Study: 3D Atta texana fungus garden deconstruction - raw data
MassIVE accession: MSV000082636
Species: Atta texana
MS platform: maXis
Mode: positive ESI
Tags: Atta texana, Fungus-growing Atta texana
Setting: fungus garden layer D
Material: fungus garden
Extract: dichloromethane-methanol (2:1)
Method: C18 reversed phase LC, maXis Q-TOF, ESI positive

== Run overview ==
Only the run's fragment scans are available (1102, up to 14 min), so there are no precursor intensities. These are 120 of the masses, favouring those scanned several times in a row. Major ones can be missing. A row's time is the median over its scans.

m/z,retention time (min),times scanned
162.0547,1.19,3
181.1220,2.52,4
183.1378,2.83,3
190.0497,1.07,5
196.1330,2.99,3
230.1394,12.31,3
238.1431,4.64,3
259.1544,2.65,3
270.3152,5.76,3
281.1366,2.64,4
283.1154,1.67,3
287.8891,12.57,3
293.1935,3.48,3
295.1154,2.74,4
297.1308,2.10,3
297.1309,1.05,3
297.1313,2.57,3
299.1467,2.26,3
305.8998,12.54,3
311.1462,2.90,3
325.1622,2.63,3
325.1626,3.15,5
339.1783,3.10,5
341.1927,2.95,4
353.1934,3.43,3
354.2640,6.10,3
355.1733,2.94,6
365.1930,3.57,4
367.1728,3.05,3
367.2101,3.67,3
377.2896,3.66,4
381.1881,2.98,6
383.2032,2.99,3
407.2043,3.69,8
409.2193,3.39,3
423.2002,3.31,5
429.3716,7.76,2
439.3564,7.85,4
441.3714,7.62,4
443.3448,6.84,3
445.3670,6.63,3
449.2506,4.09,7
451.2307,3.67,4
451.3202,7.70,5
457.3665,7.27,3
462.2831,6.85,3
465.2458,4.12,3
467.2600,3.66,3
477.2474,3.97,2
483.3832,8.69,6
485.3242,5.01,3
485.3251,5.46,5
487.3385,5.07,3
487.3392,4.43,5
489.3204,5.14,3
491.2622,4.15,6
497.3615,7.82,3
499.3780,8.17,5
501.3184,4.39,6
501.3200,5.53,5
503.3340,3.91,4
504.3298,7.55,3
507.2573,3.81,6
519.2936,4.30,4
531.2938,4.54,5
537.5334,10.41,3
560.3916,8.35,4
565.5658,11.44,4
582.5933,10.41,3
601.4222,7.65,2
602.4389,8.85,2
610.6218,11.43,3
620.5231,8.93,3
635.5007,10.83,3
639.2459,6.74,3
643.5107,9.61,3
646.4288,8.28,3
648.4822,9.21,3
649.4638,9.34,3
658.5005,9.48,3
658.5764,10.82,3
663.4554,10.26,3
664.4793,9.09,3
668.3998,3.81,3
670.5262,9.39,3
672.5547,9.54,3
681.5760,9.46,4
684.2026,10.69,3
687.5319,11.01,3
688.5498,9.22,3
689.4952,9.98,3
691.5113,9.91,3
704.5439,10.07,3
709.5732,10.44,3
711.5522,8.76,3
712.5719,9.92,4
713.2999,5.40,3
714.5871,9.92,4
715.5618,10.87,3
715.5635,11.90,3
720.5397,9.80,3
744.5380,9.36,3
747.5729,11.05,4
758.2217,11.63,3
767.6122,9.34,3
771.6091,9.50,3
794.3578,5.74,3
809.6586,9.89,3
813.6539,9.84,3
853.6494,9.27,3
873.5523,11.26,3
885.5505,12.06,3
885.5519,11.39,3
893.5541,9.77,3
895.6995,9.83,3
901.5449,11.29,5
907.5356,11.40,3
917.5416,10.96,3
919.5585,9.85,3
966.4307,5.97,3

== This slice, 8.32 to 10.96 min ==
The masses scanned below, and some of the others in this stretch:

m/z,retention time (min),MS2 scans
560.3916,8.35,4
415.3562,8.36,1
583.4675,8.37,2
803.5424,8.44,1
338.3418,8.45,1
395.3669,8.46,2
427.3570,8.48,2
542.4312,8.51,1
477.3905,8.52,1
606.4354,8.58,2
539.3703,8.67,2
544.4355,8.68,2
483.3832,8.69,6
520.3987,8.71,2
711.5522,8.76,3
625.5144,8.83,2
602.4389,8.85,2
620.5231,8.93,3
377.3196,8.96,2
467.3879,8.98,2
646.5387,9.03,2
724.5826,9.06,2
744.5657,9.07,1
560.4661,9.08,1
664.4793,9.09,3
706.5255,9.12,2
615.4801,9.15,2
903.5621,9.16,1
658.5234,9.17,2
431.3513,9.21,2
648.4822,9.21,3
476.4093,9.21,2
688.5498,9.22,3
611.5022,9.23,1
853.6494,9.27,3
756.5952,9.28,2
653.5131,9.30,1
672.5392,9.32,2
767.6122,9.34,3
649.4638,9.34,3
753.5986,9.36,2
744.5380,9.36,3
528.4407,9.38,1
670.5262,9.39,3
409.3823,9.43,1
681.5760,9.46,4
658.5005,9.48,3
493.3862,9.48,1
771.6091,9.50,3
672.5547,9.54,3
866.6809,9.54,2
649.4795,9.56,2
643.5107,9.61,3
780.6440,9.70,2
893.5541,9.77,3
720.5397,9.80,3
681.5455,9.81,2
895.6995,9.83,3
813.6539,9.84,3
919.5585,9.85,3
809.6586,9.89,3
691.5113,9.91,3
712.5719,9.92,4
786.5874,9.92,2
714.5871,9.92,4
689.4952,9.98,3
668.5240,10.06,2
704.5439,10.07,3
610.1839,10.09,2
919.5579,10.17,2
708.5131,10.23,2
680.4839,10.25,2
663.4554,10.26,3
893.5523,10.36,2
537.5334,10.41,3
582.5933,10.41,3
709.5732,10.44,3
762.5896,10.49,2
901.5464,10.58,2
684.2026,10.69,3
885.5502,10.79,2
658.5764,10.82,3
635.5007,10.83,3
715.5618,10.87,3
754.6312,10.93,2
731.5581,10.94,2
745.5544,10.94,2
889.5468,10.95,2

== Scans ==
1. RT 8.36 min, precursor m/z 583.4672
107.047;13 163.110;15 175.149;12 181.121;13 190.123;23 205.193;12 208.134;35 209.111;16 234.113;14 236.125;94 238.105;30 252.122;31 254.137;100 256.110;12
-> Unknown.

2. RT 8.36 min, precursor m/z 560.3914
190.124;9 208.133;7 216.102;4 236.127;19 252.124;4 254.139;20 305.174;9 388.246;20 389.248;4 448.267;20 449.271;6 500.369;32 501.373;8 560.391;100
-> C31H55NNaO6+; most likely C31H55NO6 as [M+Na]+. No structure assigned.
Peaks:
- 208.133 = C12H18NO2+
- 216.102 = C13H14NO2+
- 236.127 = C13H18NO3+
- 252.124 = C13H18NO4+
- 254.139 = C13H20NO4+
- 305.174 = C18H25O4+
- 388.246 = C21H35NNaO4+
- 448.267 = C23H39NNaO6+
- 500.369 = C29H51NNaO4+
- 560.391 = precursor

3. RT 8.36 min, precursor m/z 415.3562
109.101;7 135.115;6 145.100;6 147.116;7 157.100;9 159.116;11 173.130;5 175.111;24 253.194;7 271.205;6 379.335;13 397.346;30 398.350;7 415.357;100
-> C28H47O2+; most likely C28H46O2 as [M+H]+. No structure assigned. Class: Steroids and steroid derivatives.
Possible structures for C28H46O2 [M+H]+ (probability):
- 0.17 CC(C)C(C)CCC(C)C1CCC2C3C(C=O)=C4CC(O)CCC4(C)C3CCC12C
- 0.12 7-Ketocampesterol, CC(C)C(C)CCC(C)C1CCC2C3C(=O)C=C4CC(O)CCC4(C)C3CCC12C
- 0.03 CCC(CCCC1CCC2C3C(=O)C=C4CC(O)CCC4(C)C3CCC12C)C(C)C
- 0.68 not listed
Peaks:
- 109.101 = C8H13+
- 147.116 = C11H15+
- 157.100 = C12H13+
- 159.116 = C12H15+
- 175.111 = C12H15O+
- 271.205 = C19H27O+
- 379.335 = C28H43+
- 397.346 = C28H45O+
- 415.357 = precursor

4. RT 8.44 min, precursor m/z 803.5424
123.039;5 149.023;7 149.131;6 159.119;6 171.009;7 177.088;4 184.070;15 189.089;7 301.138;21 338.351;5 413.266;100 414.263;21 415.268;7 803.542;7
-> Composition C48H76NaO8+; not identified further.
Peaks:
- 149.023 = C8H5O3+
- 149.131 = C11H17+
- 177.088 = C9H14NaO2+
- 189.089 = C10H14NaO2+
- 803.542 = precursor

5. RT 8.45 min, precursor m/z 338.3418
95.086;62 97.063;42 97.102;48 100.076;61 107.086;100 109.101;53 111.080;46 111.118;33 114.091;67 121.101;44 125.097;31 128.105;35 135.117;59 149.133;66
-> Candidate ion formulas, none certain: C22H44NO+, score 0.95. If right, neutral C22H43NO, [M+H]+. If C22H44NO+: assigned ions: 149.133 C11H17+, 135.117 C10H15+, 125.097 C8H13O+, 114.091 C6H12NO+, 111.080 C7H11O+, 109.101 C8H13+, 107.086 C8H11+, 100.076 C5H10NO+, 97.102 C7H13+, 95.086 C7H11+.

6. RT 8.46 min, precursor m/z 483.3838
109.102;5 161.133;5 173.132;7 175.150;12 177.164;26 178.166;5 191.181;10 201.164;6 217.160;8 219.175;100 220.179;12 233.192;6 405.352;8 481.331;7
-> C32H51O3+; most likely C32H50O3 as [M+H]+. No structure assigned.
Peaks:
- 109.102 = C8H13+
- 161.133 = C12H17+
- 173.132 = C13H17+
- 177.164 = C13H21+
- 201.164 = C15H21+
- 219.175 = C15H23O+
- 405.352 = C30H45+

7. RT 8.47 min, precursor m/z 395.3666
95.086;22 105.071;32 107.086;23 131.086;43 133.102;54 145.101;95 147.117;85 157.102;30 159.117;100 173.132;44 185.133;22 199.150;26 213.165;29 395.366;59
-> Ion formula probably C29H47+. Class: Steroids and steroid derivatives.
Possible structures (probability):
- 0.19 Ikshusterol, CCC(CCC(C)C1CCC2C3C(O)C=C4CC(O)CCC4(C)C3CCC12C)C(C)C as [M+H-2H2O]+
- 0.04 Stigmast-4-ene-3,6-diol, CCC(CCC(C)C1CCC2C3CC(O)C4=CC(O)CCC4(C)C3CCC12C)C(C)C as [M+H-2H2O]+
- 0.04 CCC(CCC(C)C1CCC2C3C=CC4=CC=CCC4(C)C3CCC12C)C(C)C as [M+H]+
- 0.73 not listed
Peaks:
- 107.086 = C8H11+
- 131.086 = C10H11+
- 145.101 = C11H13+
- 147.117 = C11H15+
- 159.117 = C12H15+
- 173.132 = C13H17+
- 185.133 = C14H17+
- 213.165 = C16H21+
- 395.366 = precursor

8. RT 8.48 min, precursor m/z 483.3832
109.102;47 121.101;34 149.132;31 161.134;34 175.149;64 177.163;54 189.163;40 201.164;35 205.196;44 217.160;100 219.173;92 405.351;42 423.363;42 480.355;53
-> C32H51O3+; most likely C32H50O3 as [M+H]+. No structure assigned. Class: Prenol lipids.
Peaks:
- 149.132 = C11H17+
- 177.163 = C13H21+
- 189.163 = C14H21+
- 201.164 = C15H21+
- 205.196 = C15H25+
- 217.160 = C15H21O+
- 219.173 = C15H23O+
- 405.351 = C30H45+
- 423.363 = C30H47O+

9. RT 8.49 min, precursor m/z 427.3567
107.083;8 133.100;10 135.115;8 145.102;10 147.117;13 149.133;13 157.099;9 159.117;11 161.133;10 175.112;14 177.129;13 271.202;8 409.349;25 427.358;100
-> Composition C29H47O2+; not identified further.

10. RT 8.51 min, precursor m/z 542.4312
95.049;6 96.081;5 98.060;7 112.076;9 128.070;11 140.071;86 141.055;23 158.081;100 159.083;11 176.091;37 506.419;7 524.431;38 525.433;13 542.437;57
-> By mass alone: 158.081 C7H12NO3+, 141.055 C7H9O3+, 140.071 C7H10NO2+, 98.060 C5H8NO+, 96.081 C6H10N+, 95.049 C6H7O+.

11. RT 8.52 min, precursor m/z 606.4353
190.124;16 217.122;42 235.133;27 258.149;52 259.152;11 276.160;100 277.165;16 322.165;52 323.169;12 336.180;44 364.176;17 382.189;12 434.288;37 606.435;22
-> Ion formula probably C35H60NO7+. This scan alone may not settle the call.
Peaks:
- 217.122 = C14H17O2+
- 235.133 = C14H19O3+
- 258.149 = C16H20NO2+
- 276.160 = C16H22NO3+
- 322.165 = C17H24NO5+
- 336.180 = C18H26NO5+
- 364.176 = C19H26NO6+
- 434.288 = C25H40NO5+
- 606.435 = precursor

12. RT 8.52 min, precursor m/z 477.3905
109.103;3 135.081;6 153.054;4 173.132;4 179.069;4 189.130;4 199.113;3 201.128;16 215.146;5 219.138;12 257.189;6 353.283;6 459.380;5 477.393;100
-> Precursor loses H2O to 459.380. By mass alone: 173.132 C13H17+, 135.081 C9H11O+. Candidate ion formulas, none certain: C28H54NaO4+, score 0.11.

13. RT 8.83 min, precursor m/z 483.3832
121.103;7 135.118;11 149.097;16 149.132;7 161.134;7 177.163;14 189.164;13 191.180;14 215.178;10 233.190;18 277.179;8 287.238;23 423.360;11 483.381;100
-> Composition C32H51O3+; not identified further. Class: Prenol lipids.
Peaks:
- 149.097 = C10H13O+
- 149.132 = C11H17+
- 177.163 = C13H21+
- 189.164 = C14H21+
- 191.180 = C14H23+
- 215.178 = C16H23+
- 233.190 = C16H25O+
- 277.179 = C17H25O3+
- 287.238 = C20H31O+
- 423.360 = C30H47O+
- 483.381 = precursor

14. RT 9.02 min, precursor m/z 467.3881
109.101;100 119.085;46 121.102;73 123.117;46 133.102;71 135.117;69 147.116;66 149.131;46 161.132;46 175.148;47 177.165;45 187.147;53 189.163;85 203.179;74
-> Composition C32H51O2+; not identified further. Class: Prenol lipids.
Peaks:
- 109.101 = C8H13+
- 119.085 = C9H11+
- 123.117 = C9H15+
- 135.117 = C10H15+
- 147.116 = C11H15+
- 161.132 = C12H17+
- 175.148 = C13H19+
- 189.163 = C14H21+
- 203.179 = C15H23+

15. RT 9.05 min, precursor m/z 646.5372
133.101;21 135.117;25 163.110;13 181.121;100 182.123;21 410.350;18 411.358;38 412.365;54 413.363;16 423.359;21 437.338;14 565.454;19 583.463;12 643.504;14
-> Ion formula probably C40H72NO5+. This scan alone may not settle the call.

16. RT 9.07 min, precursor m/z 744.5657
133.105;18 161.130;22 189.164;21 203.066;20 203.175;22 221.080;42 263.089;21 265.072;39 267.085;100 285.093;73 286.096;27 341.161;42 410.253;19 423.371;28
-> Unknown.

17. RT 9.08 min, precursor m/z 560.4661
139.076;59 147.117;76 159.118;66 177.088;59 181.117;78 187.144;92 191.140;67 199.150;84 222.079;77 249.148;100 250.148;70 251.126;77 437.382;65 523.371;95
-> Ion formula probably C35H62NO4+. This scan alone may not settle the call. Much of the strong signal is not assigned to this ion.

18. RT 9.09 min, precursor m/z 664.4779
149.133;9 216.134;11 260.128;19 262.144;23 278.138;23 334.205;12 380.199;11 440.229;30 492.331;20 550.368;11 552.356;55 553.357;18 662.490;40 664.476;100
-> No annotation.

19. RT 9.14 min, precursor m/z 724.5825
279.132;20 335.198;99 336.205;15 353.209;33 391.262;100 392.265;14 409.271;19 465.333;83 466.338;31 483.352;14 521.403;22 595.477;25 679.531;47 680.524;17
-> Unknown.

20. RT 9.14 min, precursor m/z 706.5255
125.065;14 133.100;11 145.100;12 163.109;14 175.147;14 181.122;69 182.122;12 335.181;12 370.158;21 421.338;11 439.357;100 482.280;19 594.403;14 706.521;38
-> Not annotated.

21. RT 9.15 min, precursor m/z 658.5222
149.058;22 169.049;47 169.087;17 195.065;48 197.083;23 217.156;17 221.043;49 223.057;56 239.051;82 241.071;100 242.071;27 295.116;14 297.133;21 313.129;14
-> Ion formula probably C37H72NO8+.

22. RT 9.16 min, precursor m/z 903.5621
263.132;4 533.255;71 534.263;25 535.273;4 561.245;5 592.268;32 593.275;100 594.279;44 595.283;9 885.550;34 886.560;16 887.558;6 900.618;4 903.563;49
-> Ion formula probably C55H75N4O7+.
Peaks:
- 534.263 = C35H36NO4+
- 592.268 = C37H38NO6+
- 593.275 = C35H37N4O5+
- 885.550 = C55H73N4O6+
- 886.560 = C55H74N4O6+•
- 903.563 = precursor

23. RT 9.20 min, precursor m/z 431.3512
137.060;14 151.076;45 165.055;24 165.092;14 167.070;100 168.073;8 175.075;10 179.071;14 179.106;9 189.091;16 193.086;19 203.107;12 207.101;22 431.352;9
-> C28H47O3+; most likely C28H46O3 as [M+H]+. No structure assigned.
Possible structures for C28H46O3 [M+H]+ (probability):
- 0.11 CC1=C(C)C2=C(CCC(C)(CCCC(C)CCCC(C)CCCC(C)C)O2)C(=O)C1=O
- 0.06 CC(=CCC1=C(O)C(C)=C(C)C(=O)C1=O)CCCC(C)CCCC(C)CCCC(C)C
- 0.05 Cc1c(O)cc2c(c1C)OC(C)(CCCC(C)CCCC(C)CCCC(C)C)CC2=O
- 0.03 Cc1c(O)cc2c(c1C=O)OC(C)(CCCC(C)CCCC(C)CCCC(C)C)CC2
- 0.75 not listed
Peaks:
- 137.060 = C8H9O2+
- 151.076 = C9H11O2+
- 165.055 = C9H9O3+
- 167.070 = C9H11O3+
- 175.075 = C11H11O2+
- 179.071 = C10H11O3+
- 179.106 = C11H15O2+
- 189.091 = C12H13O2+
- 193.086 = C11H13O3+
- 203.107 = C13H15O2+
- 207.101 = C12H15O3+
- 431.352 = precursor

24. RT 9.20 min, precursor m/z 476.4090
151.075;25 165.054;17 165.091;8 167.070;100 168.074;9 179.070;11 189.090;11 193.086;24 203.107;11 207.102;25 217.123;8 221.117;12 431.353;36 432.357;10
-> Ion formula probably C30H54NO3+. This scan alone may not settle the call.
Peaks:
- 151.075 = C9H11O2+
- 165.054 = C9H9O3+
- 165.091 = C10H13O2+
- 167.070 = C9H11O3+
- 179.070 = C10H11O3+
- 189.090 = C12H13O2+
- 193.086 = C11H13O3+
- 203.107 = C13H15O2+
- 207.102 = C12H15O3+
- 217.123 = C14H17O2+
- 221.117 = C13H17O3+
- 431.353 = C28H47O3+

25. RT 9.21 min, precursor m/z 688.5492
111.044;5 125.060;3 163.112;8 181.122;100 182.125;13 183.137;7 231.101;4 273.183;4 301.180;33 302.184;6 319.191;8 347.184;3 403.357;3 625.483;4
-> Ion formula probably C42H74NO6+. This scan alone may not settle the call.
Peaks:
- 111.044 = C6H7O2+
- 163.112 = C11H15O+
- 181.122 = C11H17O2+
- 183.137 = C11H19O2+
- 301.180 = C19H25O3+
- 319.191 = C19H27O4+

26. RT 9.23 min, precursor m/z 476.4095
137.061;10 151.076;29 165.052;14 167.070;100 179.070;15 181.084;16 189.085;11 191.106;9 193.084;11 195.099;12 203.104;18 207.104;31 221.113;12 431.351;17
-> Composition C30H54NO3+; not identified further.
Peaks:
- 151.076 = C9H11O2+
- 167.070 = C9H11O3+
- 179.070 = C10H11O3+
- 191.106 = C12H15O2+
- 431.351 = C28H47O3+

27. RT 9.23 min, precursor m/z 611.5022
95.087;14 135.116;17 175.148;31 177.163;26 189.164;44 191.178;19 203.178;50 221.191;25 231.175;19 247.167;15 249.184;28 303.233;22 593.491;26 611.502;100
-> Composition C40H67O4+; not identified further. This scan alone may not settle the call.
Peaks:
- 135.116 = C10H15+
- 175.148 = C13H19+
- 177.163 = C13H21+
- 189.164 = C14H21+
- 191.178 = C14H23+
- 221.191 = C15H25O+
- 231.175 = C16H23O+
- 249.184 = C16H25O2+
- 303.233 = C20H31O2+
- 593.491 = C40H65O3+
- 611.502 = precursor

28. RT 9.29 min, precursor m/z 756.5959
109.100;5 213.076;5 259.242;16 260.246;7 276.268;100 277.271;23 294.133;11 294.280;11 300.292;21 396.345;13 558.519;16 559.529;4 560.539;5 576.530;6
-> C43H82NO9+; most likely C43H81NO9 as [M+H]+. No structure assigned. Class: Sphingolipids.
Peaks:
- 109.100 = C8H13+
- 213.076 = C10H13O5+
- 259.242 = C19H31+
- 276.268 = C19H34N+
- 294.133 = C15H20NO5+
- 294.280 = C19H36NO+
- 396.345 = C24H46NO3+
- 559.529 = C34H71O5+
- 560.539 = C37H70NO2+

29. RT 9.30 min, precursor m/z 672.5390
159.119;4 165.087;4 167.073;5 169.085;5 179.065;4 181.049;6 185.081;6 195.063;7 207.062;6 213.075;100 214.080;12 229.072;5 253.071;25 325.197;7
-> Ion formula probably C38H74NO8+.
Peaks:
- 169.085 = C9H13O3+
- 181.049 = C9H9O4+
- 185.081 = C9H13O4+
- 213.075 = C10H13O5+
- 253.071 = C12H13O6+

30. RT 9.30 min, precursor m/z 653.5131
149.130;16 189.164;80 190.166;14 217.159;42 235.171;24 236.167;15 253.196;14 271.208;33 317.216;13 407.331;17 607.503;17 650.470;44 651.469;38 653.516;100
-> Ion formula probably C42H69O5+.

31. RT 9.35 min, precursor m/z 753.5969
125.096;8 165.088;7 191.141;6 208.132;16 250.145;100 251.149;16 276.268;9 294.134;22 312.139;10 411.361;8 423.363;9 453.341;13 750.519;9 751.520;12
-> A weak lead: HexCer 37:4;O2, C43H77NO8, [M+NH4]+. This scan alone may not settle the call.
Peaks:
- 125.096 = C8H13O+
- 250.145 = C17H18N2+•
- 276.268 = C19H34N+
- 294.134 = C15H20NO5+
- 411.361 = C29H47O+
- 453.341 = C23H49O8+

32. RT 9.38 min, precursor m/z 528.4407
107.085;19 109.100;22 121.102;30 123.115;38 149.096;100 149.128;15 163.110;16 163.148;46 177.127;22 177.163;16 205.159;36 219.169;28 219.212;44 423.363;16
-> C34H58NO3+; most likely C34H54O3 as [M+NH4]+. No structure assigned.
Peaks:
- 107.085 = C8H11+
- 149.096 = C10H13O+
- 163.148 = C12H19+
- 177.127 = C12H17O+
- 177.163 = C13H21+
- 205.159 = C14H21O+
- 423.363 = C30H47O+

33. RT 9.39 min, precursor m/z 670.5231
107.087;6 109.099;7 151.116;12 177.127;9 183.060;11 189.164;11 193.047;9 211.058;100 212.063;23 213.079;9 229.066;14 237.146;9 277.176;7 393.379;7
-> Ion formula probably C38H72NO8+. This scan alone may not settle the call.

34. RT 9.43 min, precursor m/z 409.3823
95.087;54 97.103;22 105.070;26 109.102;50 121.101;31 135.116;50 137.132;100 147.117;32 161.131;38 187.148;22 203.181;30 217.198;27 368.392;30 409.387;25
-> Composition C30H49+; not identified further.

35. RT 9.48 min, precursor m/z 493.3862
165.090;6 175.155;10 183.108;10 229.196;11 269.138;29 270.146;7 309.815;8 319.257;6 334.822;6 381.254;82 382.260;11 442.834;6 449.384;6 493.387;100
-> Ion formula probably C28H54NaO5+. This scan alone may not settle the call.

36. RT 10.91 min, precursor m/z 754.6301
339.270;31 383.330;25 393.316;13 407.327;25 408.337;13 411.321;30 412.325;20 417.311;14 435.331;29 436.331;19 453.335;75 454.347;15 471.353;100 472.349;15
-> C48H84NO5+; most likely C48H80O5 as [M+NH4]+. No structure assigned.

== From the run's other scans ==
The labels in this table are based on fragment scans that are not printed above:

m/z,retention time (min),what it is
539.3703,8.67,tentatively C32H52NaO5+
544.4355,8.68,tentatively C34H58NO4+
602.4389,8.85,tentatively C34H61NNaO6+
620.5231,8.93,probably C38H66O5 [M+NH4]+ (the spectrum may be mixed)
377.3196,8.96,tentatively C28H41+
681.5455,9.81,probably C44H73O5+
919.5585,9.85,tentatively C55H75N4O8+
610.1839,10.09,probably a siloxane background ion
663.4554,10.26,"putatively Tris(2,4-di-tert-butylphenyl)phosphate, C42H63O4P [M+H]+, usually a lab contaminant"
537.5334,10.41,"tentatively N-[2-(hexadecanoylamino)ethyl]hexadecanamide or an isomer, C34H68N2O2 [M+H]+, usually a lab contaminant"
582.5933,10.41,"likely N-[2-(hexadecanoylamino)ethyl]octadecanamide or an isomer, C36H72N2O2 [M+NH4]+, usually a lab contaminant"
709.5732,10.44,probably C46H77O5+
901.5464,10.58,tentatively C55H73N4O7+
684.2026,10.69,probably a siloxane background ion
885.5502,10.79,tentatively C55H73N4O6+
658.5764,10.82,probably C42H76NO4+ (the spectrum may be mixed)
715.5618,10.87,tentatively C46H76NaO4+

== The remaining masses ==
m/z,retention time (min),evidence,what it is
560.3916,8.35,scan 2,probably C31H55NO6 [M+Na]+
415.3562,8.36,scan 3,probably C28H46O2 [M+H]+
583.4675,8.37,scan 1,not assigned
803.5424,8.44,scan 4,C48H76NaO8+
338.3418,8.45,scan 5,not assigned
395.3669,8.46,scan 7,tentatively C29H47+
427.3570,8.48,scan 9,probably C29H47O2+
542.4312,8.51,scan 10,not assigned
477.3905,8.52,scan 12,not assigned
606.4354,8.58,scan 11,tentatively C35H60NO7+
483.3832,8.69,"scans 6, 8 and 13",probably C32H50O3 [M+H]+
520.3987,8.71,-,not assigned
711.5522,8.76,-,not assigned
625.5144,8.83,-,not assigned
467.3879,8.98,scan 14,C32H51O2+
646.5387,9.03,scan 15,tentatively C40H72NO5+
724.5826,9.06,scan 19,not assigned
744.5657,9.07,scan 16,not assigned
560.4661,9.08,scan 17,tentatively C35H62NO4+ (the spectrum may be mixed)
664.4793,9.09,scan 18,not assigned
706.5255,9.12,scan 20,not assigned
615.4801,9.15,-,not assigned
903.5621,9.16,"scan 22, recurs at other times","tentatively C55H75N4O7+ (perhaps background, or a peak's tail)"
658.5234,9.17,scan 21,tentatively C37H72NO8+
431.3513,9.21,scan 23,probably C28H46O3 [M+H]+
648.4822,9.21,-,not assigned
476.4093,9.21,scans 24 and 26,tentatively C30H54NO3+
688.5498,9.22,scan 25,tentatively C42H74NO6+
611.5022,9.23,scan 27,probably C40H67O4+
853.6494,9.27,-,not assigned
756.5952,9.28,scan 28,probably C43H81NO9 [M+H]+
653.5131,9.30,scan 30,tentatively C42H69O5+
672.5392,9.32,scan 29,tentatively C38H74NO8+
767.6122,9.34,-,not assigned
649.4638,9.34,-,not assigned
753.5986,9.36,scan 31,"tentatively HexCer 37:4;O2, C43H77NO8 [M+NH4]+"
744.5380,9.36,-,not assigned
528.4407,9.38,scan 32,probably C34H54O3 [M+NH4]+
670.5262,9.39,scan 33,tentatively C38H72NO8+
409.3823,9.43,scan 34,probably C30H49+
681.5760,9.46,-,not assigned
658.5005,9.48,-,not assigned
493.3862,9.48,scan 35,tentatively C28H54NaO5+
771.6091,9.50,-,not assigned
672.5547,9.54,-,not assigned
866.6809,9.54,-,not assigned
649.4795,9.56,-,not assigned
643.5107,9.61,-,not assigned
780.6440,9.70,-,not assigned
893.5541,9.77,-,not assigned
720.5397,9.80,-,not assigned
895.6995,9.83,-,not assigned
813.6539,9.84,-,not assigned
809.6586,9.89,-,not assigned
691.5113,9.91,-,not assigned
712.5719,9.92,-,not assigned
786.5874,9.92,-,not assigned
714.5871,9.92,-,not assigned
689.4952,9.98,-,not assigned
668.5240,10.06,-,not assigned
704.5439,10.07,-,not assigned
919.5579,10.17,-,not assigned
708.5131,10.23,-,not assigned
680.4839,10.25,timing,"probably [M+NH4]+ of the molecule that gives 663.4554 (putatively Tris(2,4-di-tert-butylphenyl)phosphate), usually a lab contaminant"
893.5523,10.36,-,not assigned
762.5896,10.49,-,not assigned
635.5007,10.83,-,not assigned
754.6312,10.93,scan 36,probably C48H80O5 [M+NH4]+
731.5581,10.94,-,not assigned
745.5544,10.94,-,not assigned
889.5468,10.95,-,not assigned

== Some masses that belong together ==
- At 10.26 min, 2 masses probably come from one molecule, putatively Tris(2,4-di-tert-butylphenyl)phosphate (C42H63O4P), usually a lab contaminant: 663.4554 [M+H]+ and 680.4839 [M+NH4]+.